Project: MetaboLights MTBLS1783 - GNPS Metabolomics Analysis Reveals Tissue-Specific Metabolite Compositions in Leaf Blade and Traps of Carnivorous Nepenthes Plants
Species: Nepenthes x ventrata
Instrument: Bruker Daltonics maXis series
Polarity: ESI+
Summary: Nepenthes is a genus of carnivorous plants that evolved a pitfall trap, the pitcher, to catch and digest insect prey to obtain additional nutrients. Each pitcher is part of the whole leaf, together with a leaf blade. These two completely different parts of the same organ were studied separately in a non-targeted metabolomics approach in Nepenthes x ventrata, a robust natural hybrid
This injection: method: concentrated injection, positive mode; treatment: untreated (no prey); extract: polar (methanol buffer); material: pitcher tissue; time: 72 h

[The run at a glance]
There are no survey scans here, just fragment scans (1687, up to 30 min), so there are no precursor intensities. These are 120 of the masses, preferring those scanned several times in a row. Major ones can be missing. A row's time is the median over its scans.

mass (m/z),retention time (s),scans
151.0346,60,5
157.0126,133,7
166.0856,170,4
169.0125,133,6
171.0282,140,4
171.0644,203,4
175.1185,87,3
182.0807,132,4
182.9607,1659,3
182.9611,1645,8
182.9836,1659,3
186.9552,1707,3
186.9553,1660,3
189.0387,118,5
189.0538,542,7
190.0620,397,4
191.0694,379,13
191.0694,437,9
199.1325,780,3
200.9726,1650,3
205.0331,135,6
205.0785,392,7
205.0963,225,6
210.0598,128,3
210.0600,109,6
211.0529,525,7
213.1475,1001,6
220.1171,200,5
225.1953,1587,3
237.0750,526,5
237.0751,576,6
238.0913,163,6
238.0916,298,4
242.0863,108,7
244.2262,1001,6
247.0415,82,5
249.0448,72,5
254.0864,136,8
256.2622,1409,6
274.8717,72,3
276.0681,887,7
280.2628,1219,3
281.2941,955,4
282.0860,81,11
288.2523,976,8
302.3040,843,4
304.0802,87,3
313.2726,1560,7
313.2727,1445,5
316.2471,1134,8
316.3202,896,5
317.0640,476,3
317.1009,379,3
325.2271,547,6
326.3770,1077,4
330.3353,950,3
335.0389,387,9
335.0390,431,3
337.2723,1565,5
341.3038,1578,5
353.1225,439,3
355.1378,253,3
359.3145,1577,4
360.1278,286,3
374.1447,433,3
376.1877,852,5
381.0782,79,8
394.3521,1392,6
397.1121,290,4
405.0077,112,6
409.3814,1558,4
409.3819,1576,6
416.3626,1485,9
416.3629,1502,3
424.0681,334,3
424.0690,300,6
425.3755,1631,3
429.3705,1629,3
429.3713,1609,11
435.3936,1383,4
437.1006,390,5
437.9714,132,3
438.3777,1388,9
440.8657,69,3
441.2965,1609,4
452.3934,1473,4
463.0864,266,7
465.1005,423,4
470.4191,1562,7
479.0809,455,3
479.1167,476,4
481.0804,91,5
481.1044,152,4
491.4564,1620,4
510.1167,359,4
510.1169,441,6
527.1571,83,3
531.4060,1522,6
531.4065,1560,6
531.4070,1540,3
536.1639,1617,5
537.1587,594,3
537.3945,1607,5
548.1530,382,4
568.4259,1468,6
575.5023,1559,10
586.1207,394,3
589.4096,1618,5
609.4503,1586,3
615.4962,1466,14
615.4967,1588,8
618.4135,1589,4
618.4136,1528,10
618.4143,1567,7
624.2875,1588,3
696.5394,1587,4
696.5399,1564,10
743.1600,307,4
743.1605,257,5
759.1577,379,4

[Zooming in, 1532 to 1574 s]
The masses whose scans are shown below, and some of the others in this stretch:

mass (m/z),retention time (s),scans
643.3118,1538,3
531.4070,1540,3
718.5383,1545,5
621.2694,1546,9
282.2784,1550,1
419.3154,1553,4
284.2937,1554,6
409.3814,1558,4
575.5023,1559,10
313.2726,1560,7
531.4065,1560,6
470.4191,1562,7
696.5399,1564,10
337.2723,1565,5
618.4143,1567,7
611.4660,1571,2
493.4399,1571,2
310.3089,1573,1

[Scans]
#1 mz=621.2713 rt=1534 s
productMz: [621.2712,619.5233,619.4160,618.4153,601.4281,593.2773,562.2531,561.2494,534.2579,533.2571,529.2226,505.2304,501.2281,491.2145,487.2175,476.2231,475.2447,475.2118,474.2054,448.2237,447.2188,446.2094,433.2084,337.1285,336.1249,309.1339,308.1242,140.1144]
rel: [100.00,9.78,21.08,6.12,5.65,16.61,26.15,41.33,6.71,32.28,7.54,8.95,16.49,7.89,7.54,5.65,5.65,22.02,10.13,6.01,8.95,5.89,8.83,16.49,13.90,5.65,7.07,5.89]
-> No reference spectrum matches. No formula scored well. Precursor loses CO to 593.2773, C2H4O2 to 561.2494, C6H10O4 to 475.2118.

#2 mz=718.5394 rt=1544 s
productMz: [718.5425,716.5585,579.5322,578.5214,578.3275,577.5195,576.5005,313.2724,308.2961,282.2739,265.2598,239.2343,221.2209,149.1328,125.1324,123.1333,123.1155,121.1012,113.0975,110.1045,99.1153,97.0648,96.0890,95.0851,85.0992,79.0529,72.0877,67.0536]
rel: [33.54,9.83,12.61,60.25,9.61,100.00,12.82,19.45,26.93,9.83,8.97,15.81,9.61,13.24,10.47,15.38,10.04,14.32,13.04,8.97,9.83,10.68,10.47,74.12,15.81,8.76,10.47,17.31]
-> PE 34:1, C39H76NO8P, [M+H]+; phosphatidylethanolamine by its class-specific fragments.
Peak assignments: m/z 67.0536 C5H7+; m/z 79.0529 C6H7+; m/z 95.0851 C7H11+; m/z 97.0648 C6H9O+; m/z 99.1153 C7H15+; m/z 121.1012 C9H13+; m/z 123.1155 C9H15+; m/z 125.1324 C9H17+; m/z 149.1328 C11H17+; m/z 308.2961 C20H38NO+; m/z 313.2724 C19H37O3+; m/z 577.5195 C37H69O4+; m/z 578.5214 C33H73NO4P+; m/z 579.5322 C37H71O4+; m/z 718.5425 C39H77NO8P+ (precursor)

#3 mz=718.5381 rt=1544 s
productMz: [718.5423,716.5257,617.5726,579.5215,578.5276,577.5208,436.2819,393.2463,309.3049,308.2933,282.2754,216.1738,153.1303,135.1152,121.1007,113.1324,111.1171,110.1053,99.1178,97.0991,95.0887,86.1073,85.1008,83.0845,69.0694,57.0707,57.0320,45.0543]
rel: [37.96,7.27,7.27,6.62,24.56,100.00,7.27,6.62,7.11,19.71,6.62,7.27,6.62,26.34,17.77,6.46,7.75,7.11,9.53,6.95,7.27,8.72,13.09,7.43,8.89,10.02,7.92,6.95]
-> Fragments are those of a phosphatidylethanolamine. Mass fits PE 34:1, C39H76NO8P, as [M+H]+.
Peak assignments: m/z 57.0707 C4H9+; m/z 69.0694 C5H9+; m/z 83.0845 C6H11+; m/z 85.1008 C6H13+; m/z 99.1178 C7H15+; m/z 111.1171 C8H15+; m/z 113.1324 C8H17+; m/z 121.1007 C9H13+; m/z 216.1738 C15H22N+; m/z 308.2933 C20H38NO+; m/z 436.2819 C21H43NO6P+; m/z 577.5208 C37H69O4+; m/z 578.5276 C33H73NO4P+; m/z 718.5423 C39H77NO8P+ (precursor)

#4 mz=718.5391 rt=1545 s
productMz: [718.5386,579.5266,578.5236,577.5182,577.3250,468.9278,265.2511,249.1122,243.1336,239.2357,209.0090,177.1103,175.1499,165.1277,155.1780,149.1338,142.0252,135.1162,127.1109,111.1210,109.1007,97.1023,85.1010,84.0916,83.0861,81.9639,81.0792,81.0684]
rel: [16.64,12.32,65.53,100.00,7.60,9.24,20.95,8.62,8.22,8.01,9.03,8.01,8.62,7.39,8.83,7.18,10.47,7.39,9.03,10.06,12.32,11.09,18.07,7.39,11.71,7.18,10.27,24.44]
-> Level 3: PE 34:1 | C39H76NO8P | [M+H]+. Sum composition; the individual chains are not resolved.
Peak assignments: m/z 81.0684 C6H9+; m/z 83.0861 C6H11+; m/z 85.1010 C6H13+; m/z 109.1007 C8H13+; m/z 127.1109 C8H15O+; m/z 135.1162 C10H15+; m/z 142.0252 C2H9NO4P+; m/z 155.1780 C11H23+; m/z 165.1277 C11H17O+; m/z 239.2357 C16H31O+; m/z 243.1336 C9H24O5P+; m/z 249.1122 C14H17O4+; m/z 265.2511 C18H33O+; m/z 577.5182 C37H69O4+; m/z 578.5236 C33H73NO4P+; m/z 718.5386 C39H77NO8P+ (precursor)

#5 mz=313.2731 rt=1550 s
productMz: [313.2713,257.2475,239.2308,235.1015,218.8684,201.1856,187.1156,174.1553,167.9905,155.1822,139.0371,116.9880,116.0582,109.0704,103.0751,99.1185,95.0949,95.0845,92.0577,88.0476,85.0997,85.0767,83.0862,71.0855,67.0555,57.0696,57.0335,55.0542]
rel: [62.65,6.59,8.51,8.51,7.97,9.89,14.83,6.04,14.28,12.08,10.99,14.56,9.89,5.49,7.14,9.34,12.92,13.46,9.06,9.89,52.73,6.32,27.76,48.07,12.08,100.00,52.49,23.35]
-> Composition C19H37O3+; not identified further. Class: Glycerolipids.
Peak assignments: m/z 55.0542 C4H7+; m/z 57.0335 C3H5O+; m/z 57.0696 C4H9+; m/z 71.0855 C5H11+; m/z 83.0862 C6H11+; m/z 85.0997 C6H13+; m/z 95.0845 C7H11+; m/z 103.0751 C5H11O2+; m/z 201.1856 C12H25O2+; m/z 257.2475 C16H33O2+ (loss of C3H4O); m/z 313.2713 C19H37O3+ (precursor)

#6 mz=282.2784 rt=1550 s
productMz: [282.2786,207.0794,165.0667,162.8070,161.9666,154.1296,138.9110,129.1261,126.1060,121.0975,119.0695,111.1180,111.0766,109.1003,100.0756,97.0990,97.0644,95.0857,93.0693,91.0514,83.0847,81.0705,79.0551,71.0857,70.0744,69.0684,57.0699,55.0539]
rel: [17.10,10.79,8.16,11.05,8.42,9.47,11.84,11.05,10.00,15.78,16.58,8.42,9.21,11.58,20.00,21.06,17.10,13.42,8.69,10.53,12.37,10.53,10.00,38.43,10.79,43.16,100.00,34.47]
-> Composition C18H36NO+; not identified further.
Peak assignments: m/z 55.0539 C4H7+; m/z 57.0699 C4H9+; m/z 71.0857 C5H11+; m/z 79.0551 C6H7+; m/z 81.0705 C6H9+; m/z 83.0847 C6H11+; m/z 93.0693 C7H9+; m/z 95.0857 C7H11+; m/z 97.0644 C6H9O+; m/z 100.0756 C5H10NO+; m/z 109.1003 C8H13+; m/z 129.1261 C8H17O+; m/z 282.2786 C18H36NO+ (precursor)

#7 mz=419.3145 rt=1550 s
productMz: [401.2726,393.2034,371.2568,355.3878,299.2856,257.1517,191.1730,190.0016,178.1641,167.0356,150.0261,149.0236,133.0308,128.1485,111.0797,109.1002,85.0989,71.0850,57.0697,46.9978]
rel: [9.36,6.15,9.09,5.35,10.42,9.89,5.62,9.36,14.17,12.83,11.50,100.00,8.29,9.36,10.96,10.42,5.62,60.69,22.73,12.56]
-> Likely formula C26H42O4 ([M+H]+, ion C26H43O4+). Class: Benzene and substituted derivatives. A better scan would help confirm this.
Peak assignments: m/z 57.0697 C4H9+; m/z 71.0850 C5H11+; m/z 109.1002 C8H13+; m/z 111.0797 C7H11O+; m/z 149.0236 C8H5O3+; m/z 371.2568 C24H35O3+
Chance of each structure for C26H42O4 [M+H]+: Diisononyl phthalate, CC(C)CCCCCCOC(=O)c1ccccc1C(=O)OCCCCCCC(C)C: 23%; bis(2,6-dimethylheptyl) benzene-1,2-dicarboxylate, CC(C)CCCC(C)COC(=O)c1ccccc1C(=O)OCC(C)CCCC(C)C: 5%; Octyl decyl phthalate, CCCCCCCCCCOC(=O)c1ccccc1C(=O)OCCCCCCCC: 4%; bis(4,5-dimethylheptyl) benzene-1,2-dicarboxylate, CCC(C)C(C)CCCOC(=O)c1ccccc1C(=O)OCCCC(C)C(C)CC: 3%; not listed: 65%

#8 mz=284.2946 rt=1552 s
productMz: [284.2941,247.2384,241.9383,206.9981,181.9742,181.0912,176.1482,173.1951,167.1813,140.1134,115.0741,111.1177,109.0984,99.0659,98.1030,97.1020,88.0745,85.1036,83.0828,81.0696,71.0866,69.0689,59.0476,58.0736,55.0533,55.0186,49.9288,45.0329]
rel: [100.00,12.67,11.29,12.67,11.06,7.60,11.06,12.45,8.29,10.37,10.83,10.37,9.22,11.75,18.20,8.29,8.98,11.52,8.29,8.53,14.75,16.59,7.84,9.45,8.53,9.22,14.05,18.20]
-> Ion formula probably C18H38NO+.

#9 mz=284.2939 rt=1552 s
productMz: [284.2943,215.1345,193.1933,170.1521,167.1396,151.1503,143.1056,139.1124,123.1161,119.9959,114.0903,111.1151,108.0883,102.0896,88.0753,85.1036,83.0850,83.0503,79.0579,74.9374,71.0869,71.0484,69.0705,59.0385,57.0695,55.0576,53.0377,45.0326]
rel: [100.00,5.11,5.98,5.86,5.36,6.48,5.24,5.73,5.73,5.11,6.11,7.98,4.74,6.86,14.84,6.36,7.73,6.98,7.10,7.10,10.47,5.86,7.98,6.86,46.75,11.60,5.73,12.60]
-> Composition C18H38NO+; not identified further.
Peak assignments: m/z 45.0326 C2H5O+; m/z 53.0377 C4H5+; m/z 57.0695 C4H9+; m/z 69.0705 C5H9+; m/z 71.0484 C4H7O+; m/z 83.0850 C6H11+; m/z 88.0753 C4H10NO+; m/z 114.0903 C6H12NO+; m/z 123.1161 C9H15+; m/z 139.1124 C9H15O+; m/z 170.1521 C10H20NO+; m/z 284.2943 C18H38NO+ (precursor)

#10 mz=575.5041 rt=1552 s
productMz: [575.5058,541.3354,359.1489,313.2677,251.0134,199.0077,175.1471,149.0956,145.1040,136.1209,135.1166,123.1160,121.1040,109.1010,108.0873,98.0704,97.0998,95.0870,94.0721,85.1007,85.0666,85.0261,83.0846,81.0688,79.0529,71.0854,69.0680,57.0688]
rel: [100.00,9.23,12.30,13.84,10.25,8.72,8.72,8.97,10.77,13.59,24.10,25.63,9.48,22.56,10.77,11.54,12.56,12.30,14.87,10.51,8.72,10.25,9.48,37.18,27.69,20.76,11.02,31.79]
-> Ion formula probably C37H67O4+.
Peak assignments: m/z 57.0688 C4H9+; m/z 71.0854 C5H11+; m/z 79.0529 C6H7+; m/z 81.0688 C6H9+; m/z 83.0846 C6H11+; m/z 85.1007 C6H13+; m/z 97.0998 C7H13+; m/z 109.1010 C8H13+; m/z 123.1160 C9H15+; m/z 135.1166 C10H15+; m/z 149.0956 C10H13O+; m/z 175.1471 C13H19+; m/z 575.5058 C37H67O4+ (precursor)

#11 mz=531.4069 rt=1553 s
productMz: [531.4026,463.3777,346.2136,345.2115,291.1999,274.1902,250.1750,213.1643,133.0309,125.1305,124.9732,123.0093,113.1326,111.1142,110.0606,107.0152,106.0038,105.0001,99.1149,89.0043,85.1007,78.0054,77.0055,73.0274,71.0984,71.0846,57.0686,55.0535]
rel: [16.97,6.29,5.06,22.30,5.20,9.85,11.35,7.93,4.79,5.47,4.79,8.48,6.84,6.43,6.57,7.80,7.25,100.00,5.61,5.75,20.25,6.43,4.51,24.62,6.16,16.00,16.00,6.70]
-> [M+H]+ of C30H58O5S; probably CCCCCCCCCCCCOC(=O)CCSCCC(=O)OCCCCCCC(O)CCCCC or a near isomer. Class: Carboxylic acids and derivatives.
Peak assignments: m/z 55.0535 C4H7+; m/z 57.0686 C4H9+; m/z 71.0846 C5H11+; m/z 73.0274 C3H5O2+; m/z 77.0055 C2H5OS+; m/z 85.1007 C6H13+; m/z 89.0043 C3H5OS+; m/z 105.0001 C3H5O2S+; m/z 107.0152 C3H7O2S+; m/z 113.1326 C8H17+; m/z 133.0309 C5H9O2S+; m/z 213.1643 C16H21+; m/z 291.1999 C15H31O3S+; m/z 531.4026 C30H59O5S+ (precursor)

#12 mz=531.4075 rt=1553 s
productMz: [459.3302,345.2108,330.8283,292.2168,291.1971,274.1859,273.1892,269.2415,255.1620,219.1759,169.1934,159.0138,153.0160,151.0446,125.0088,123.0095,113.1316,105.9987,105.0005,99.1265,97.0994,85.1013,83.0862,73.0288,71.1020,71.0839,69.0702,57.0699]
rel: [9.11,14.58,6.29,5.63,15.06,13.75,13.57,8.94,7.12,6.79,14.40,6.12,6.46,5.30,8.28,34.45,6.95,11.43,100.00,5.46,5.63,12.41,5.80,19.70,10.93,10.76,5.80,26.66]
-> [M+H]+ of C30H58O5S; probably CCCCCCCCCCCCOC(=O)CCSCCC(=O)OCCCCCCC(O)CCCCC or a near isomer. Class: Carboxylic acids and derivatives.
Peak assignments: m/z 57.0699 C4H9+; m/z 69.0702 C5H9+; m/z 73.0288 C3H5O2+; m/z 83.0862 C6H11+; m/z 85.1013 C6H13+; m/z 105.0005 C3H5O2S+; m/z 113.1316 C8H17+; m/z 123.0095 C3H7O3S+; m/z 169.1934 C12H25+; m/z 219.1759 C12H27OS+; m/z 273.1892 C15H29O2S+; m/z 291.1971 C15H31O3S+; m/z 345.2108 C18H33O4S+
Chance of each structure for C30H58O5S [M+H]+: CCCCCCCCCCCCOC(=O)CCSCCC(=O)OCCCCCCC(O)CCCCC: 22%; Didodecyl 3,3'-sulphinylbispropionate, CCCCCCCCCCCCOC(=O)CC[S+]([O-])CCC(=O)OCCCCCCCCCCCC: 18%; not listed: 60%

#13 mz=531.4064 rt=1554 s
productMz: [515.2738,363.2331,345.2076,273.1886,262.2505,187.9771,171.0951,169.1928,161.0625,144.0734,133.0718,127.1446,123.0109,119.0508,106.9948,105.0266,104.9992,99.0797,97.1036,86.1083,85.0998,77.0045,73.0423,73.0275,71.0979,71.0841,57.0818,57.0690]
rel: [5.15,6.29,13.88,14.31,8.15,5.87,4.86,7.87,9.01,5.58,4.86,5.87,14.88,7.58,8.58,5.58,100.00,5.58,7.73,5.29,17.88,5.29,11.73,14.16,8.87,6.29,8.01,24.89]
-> Likely formula C30H58O5S ([M+H]+, ion C30H59O5S+).
Peak assignments: m/z 57.0690 C4H9+; m/z 71.0841 C5H11+; m/z 73.0275 C3H5O2+; m/z 77.0045 C2H5OS+; m/z 85.0998 C6H13+; m/z 99.0797 C6H11O+; m/z 104.9992 C3H5O2S+; m/z 123.0109 C3H7O3S+; m/z 161.0625 C7H13O2S+; m/z 273.1886 C15H29O2S+; m/z 345.2076 C18H33O4S+
Chance of each structure for C30H58O5S [M+H]+: Didodecyl 3,3'-sulphinylbispropionate, CCCCCCCCCCCCOC(=O)CC[S+]([O-])CCC(=O)OCCCCCCCCCCCC: 21%; CCCCCCCCCCCCOC(=O)CCSCCC(=O)OCCCCCCC(O)CCCCC: 8%; CCCCCCCCCCCCOC(=O)CCSCC(O)C(=O)OCCCCCCCCCCCC: 6%; CC(C)CCCCCCCCCOC(=O)CC[S+]([O-])CCC(=O)OCCCCCCCCCC(C)C (in silico): 4%; CCCCCCCCCCCCOC(=O)CCSCCC(=O)OCCCCCCCCCCCCO (in silico): 3%; not listed: 58%

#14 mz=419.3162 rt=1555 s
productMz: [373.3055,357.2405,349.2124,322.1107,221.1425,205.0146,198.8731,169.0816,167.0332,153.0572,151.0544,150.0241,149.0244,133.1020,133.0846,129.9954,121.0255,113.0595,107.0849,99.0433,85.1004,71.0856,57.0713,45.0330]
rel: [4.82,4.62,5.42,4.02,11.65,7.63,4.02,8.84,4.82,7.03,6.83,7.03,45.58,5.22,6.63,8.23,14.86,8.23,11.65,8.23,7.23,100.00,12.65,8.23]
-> Likely formula C26H42O4 ([M+H]+, ion C26H43O4+). Class: Benzene and substituted derivatives.
Peak assignments: m/z 45.0330 C2H5O+; m/z 71.0856 C5H11+; m/z 85.1004 C6H13+; m/z 99.0433 C5H7O2+; m/z 107.0849 C8H11+; m/z 113.0595 C6H9O2+; m/z 133.1020 C10H13+; m/z 151.0544 C12H7+; m/z 167.0332 C8H7O4+; m/z 357.2405 C23H33O3+
Chance of each structure for C26H42O4 [M+H]+: Maxacalcitol, C=C1C(=CC=C2CCCC3(C)C2CCC3C(C)OCCC(C)(C)O)CC(O)CC1O: 39%; Diisononyl phthalate, CC(C)CCCCCCOC(=O)c1ccccc1C(=O)OCCCCCCC(C)C: 6%; Octyl decyl phthalate, CCCCCCCCCCOC(=O)c1ccccc1C(=O)OCCCCCCCC: 5%; bis(4,6-dimethylheptyl) benzene-1,2-dicarboxylate, CC(C)CC(C)CCCOC(=O)c1ccccc1C(=O)OCCCC(C)CC(C)C: 3%; not listed: 47%

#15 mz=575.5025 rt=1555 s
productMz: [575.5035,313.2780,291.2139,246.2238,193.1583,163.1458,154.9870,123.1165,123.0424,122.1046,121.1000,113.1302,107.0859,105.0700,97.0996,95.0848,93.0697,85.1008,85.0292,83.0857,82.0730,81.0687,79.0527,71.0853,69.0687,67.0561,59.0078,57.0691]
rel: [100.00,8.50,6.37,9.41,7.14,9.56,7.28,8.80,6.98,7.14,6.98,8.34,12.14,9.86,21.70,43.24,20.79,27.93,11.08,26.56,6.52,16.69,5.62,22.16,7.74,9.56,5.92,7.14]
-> Ion formula probably C37H67O4+.
Peak assignments: m/z 57.0691 C4H9+; m/z 69.0687 C5H9+; m/z 71.0853 C5H11+; m/z 81.0687 C6H9+; m/z 83.0857 C6H11+; m/z 85.0292 C4H5O2+; m/z 85.1008 C6H13+; m/z 93.0697 C7H9+; m/z 95.0848 C7H11+; m/z 105.0700 C8H9+; m/z 107.0859 C8H11+; m/z 121.1000 C9H13+; m/z 123.1165 C9H15+; m/z 193.1583 C13H21O+; m/z 575.5035 C37H67O4+ (precursor)

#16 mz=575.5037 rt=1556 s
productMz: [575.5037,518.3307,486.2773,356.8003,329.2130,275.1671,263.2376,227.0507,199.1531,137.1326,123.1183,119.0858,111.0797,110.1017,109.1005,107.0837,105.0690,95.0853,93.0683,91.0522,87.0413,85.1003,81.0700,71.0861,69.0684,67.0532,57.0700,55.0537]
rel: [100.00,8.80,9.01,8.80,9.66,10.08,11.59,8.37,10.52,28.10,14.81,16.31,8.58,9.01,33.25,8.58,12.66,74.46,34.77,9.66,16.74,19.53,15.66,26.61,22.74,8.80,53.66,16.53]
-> Likely formula C37H68O5 ([M+H-H2O]+, ion C37H67O4+). Class: Glycerolipids.
Peak assignments: m/z 55.0537 C4H7+; m/z 57.0700 C4H9+; m/z 67.0532 C5H7+; m/z 71.0861 C5H11+; m/z 81.0700 C6H9+; m/z 85.1003 C6H13+; m/z 95.0853 C7H11+; m/z 105.0690 C8H9+; m/z 109.1005 C8H13+; m/z 111.0797 C7H11O+; m/z 119.0858 C9H11+; m/z 137.1326 C10H17+; m/z 263.2376 C18H31O+; m/z 575.5037 C37H67O4+ (precursor)

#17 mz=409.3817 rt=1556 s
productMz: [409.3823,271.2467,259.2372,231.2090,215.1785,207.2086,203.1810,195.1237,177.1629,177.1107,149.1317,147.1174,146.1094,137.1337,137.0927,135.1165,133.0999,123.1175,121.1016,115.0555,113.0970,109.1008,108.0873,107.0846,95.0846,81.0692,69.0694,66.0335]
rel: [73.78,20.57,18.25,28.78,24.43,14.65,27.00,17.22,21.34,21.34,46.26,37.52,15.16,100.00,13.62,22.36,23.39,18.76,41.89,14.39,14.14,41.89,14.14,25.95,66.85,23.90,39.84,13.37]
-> Ion formula probably C30H49+.
Peak assignments: m/z 69.0694 C5H9+; m/z 81.0692 C6H9+; m/z 95.0846 C7H11+; m/z 107.0846 C8H11+; m/z 109.1008 C8H13+; m/z 121.1016 C9H13+; m/z 123.1175 C9H15+; m/z 133.0999 C10H13+; m/z 135.1165 C10H15+; m/z 146.1094 C11H14+•; m/z 147.1174 C11H15+; m/z 149.1317 C11H17+; m/z 177.1629 C13H21+; m/z 207.2086 C15H27+; m/z 215.1785 C16H23+; m/z 231.2090 C17H27+; m/z 409.3823 C30H49+ (precursor)

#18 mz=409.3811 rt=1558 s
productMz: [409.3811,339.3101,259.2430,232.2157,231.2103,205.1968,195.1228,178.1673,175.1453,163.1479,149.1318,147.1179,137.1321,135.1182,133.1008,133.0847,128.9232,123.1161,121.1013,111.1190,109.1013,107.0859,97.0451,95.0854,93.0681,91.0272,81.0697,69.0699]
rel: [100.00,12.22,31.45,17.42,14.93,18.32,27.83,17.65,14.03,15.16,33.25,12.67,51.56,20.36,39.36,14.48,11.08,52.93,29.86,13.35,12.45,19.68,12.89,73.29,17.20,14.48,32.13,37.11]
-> Ion formula probably C30H49+.
Peak assignments: m/z 69.0699 C5H9+; m/z 81.0697 C6H9+; m/z 95.0854 C7H11+; m/z 107.0859 C8H11+; m/z 109.1013 C8H13+; m/z 121.1013 C9H13+; m/z 123.1161 C9H15+; m/z 133.1008 C10H13+; m/z 137.1321 C10H17+; m/z 149.1318 C11H17+; m/z 163.1479 C12H19+; m/z 231.2103 C17H27+; m/z 259.2430 C19H31+; m/z 409.3811 C30H49+ (precursor)

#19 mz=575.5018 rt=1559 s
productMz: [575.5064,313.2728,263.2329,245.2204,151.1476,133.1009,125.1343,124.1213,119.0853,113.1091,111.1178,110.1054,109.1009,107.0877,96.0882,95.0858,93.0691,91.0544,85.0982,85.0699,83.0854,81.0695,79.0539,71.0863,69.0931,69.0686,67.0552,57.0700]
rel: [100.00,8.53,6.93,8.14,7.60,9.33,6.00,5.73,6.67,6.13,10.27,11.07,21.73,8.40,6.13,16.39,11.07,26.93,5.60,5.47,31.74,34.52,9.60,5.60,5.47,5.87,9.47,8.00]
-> Ion formula probably C37H67O4+.
Peak assignments: m/z 57.0700 C4H9+; m/z 67.0552 C5H7+; m/z 69.0686 C5H9+; m/z 71.0863 C5H11+; m/z 79.0539 C6H7+; m/z 81.0695 C6H9+; m/z 83.0854 C6H11+; m/z 91.0544 C7H7+; m/z 93.0691 C7H9+; m/z 95.0858 C7H11+; m/z 109.1009 C8H13+; m/z 119.0853 C9H11+; m/z 133.1009 C10H13+; m/z 151.1476 C11H19+; m/z 313.2728 C19H37O3+; m/z 575.5064 C37H67O4+ (precursor)

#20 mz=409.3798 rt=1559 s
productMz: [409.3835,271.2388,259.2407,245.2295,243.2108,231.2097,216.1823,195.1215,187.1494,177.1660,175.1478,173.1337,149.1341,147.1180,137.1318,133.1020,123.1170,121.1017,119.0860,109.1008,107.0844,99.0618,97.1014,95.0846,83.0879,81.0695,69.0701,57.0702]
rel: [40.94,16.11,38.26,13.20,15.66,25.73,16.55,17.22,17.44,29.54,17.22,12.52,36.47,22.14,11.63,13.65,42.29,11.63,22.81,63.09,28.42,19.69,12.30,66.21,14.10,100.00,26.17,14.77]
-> Composition C30H49+; not identified further.
Peak assignments: m/z 57.0702 C4H9+; m/z 69.0701 C5H9+; m/z 81.0695 C6H9+; m/z 95.0846 C7H11+; m/z 97.1014 C7H13+; m/z 107.0844 C8H11+; m/z 109.1008 C8H13+; m/z 119.0860 C9H11+; m/z 121.1017 C9H13+; m/z 123.1170 C9H15+; m/z 133.1020 C10H13+; m/z 137.1318 C10H17+; m/z 175.1478 C13H19+; m/z 231.2097 C17H27+; m/z 243.2108 C18H27+; m/z 259.2407 C19H31+; m/z 409.3835 C30H49+ (precursor)

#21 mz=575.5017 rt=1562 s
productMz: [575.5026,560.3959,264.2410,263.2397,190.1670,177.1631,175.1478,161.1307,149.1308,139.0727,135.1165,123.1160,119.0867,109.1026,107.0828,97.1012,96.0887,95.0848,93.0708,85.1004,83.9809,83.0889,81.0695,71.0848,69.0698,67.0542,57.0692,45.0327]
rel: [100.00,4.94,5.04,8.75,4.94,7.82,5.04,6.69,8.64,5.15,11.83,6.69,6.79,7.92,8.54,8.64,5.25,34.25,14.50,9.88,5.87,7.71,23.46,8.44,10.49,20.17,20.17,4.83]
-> Likely formula C37H68O5 ([M+H-H2O]+, ion C37H67O4+).
Peak assignments: m/z 45.0327 C2H5O+; m/z 57.0692 C4H9+; m/z 67.0542 C5H7+; m/z 69.0698 C5H9+; m/z 71.0848 C5H11+; m/z 81.0695 C6H9+; m/z 85.1004 C6H13+; m/z 93.0708 C7H9+; m/z 95.0848 C7H11+; m/z 97.1012 C7H13+; m/z 123.1160 C9H15+; m/z 135.1165 C10H15+; m/z 149.1308 C11H17+; m/z 175.1478 C13H19+; m/z 177.1631 C13H21+; m/z 575.5026 C37H67O4+ (precursor)

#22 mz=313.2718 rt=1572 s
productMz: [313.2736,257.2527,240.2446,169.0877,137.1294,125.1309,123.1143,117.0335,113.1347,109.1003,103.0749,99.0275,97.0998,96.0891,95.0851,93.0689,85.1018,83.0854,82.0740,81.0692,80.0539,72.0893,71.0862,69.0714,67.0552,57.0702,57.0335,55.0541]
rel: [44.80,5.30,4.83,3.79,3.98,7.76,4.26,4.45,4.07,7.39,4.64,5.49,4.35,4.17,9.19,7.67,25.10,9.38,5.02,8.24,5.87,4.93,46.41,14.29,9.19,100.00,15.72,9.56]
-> Composition C19H37O3+; not identified further.
Peak assignments: m/z 55.0541 C4H7+; m/z 57.0335 C3H5O+; m/z 57.0702 C4H9+; m/z 67.0552 C5H7+; m/z 71.0862 C5H11+; m/z 81.0692 C6H9+; m/z 83.0854 C6H11+; m/z 85.1018 C6H13+; m/z 93.0689 C7H9+; m/z 95.0851 C7H11+; m/z 97.0998 C7H13+; m/z 103.0749 C5H11O2+; m/z 109.1003 C8H13+; m/z 125.1309 C9H17+; m/z 313.2736 C19H37O3+ (precursor)

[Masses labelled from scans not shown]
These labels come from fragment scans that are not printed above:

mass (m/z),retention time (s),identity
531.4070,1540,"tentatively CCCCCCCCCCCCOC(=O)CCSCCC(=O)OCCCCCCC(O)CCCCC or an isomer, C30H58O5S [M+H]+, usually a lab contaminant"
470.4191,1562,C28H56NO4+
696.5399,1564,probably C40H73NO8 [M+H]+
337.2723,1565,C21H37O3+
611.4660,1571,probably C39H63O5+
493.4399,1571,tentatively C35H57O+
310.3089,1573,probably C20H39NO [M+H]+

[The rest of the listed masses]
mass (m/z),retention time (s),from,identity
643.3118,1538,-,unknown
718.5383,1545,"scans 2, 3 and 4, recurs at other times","PE 34:1, C39H76NO8P [M+H]+ (perhaps background, or a peak's tail)"
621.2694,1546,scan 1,unknown
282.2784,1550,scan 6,C18H36NO+
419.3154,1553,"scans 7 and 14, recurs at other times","probably C26H42O4 [M+H]+ (perhaps background, or a peak's tail)"
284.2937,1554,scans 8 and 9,tentatively C18H38NO+
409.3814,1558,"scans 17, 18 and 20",tentatively C30H49+
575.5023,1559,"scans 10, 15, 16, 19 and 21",probably C37H68O5 [M+H-H2O]+
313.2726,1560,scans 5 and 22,C19H37O3+
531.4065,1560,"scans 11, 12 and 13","likely CCCCCCCCCCCCOC(=O)CCSCCC(=O)OCCCCCCC(O)CCCCC or an isomer, C30H58O5S [M+H]+, usually a lab contaminant"
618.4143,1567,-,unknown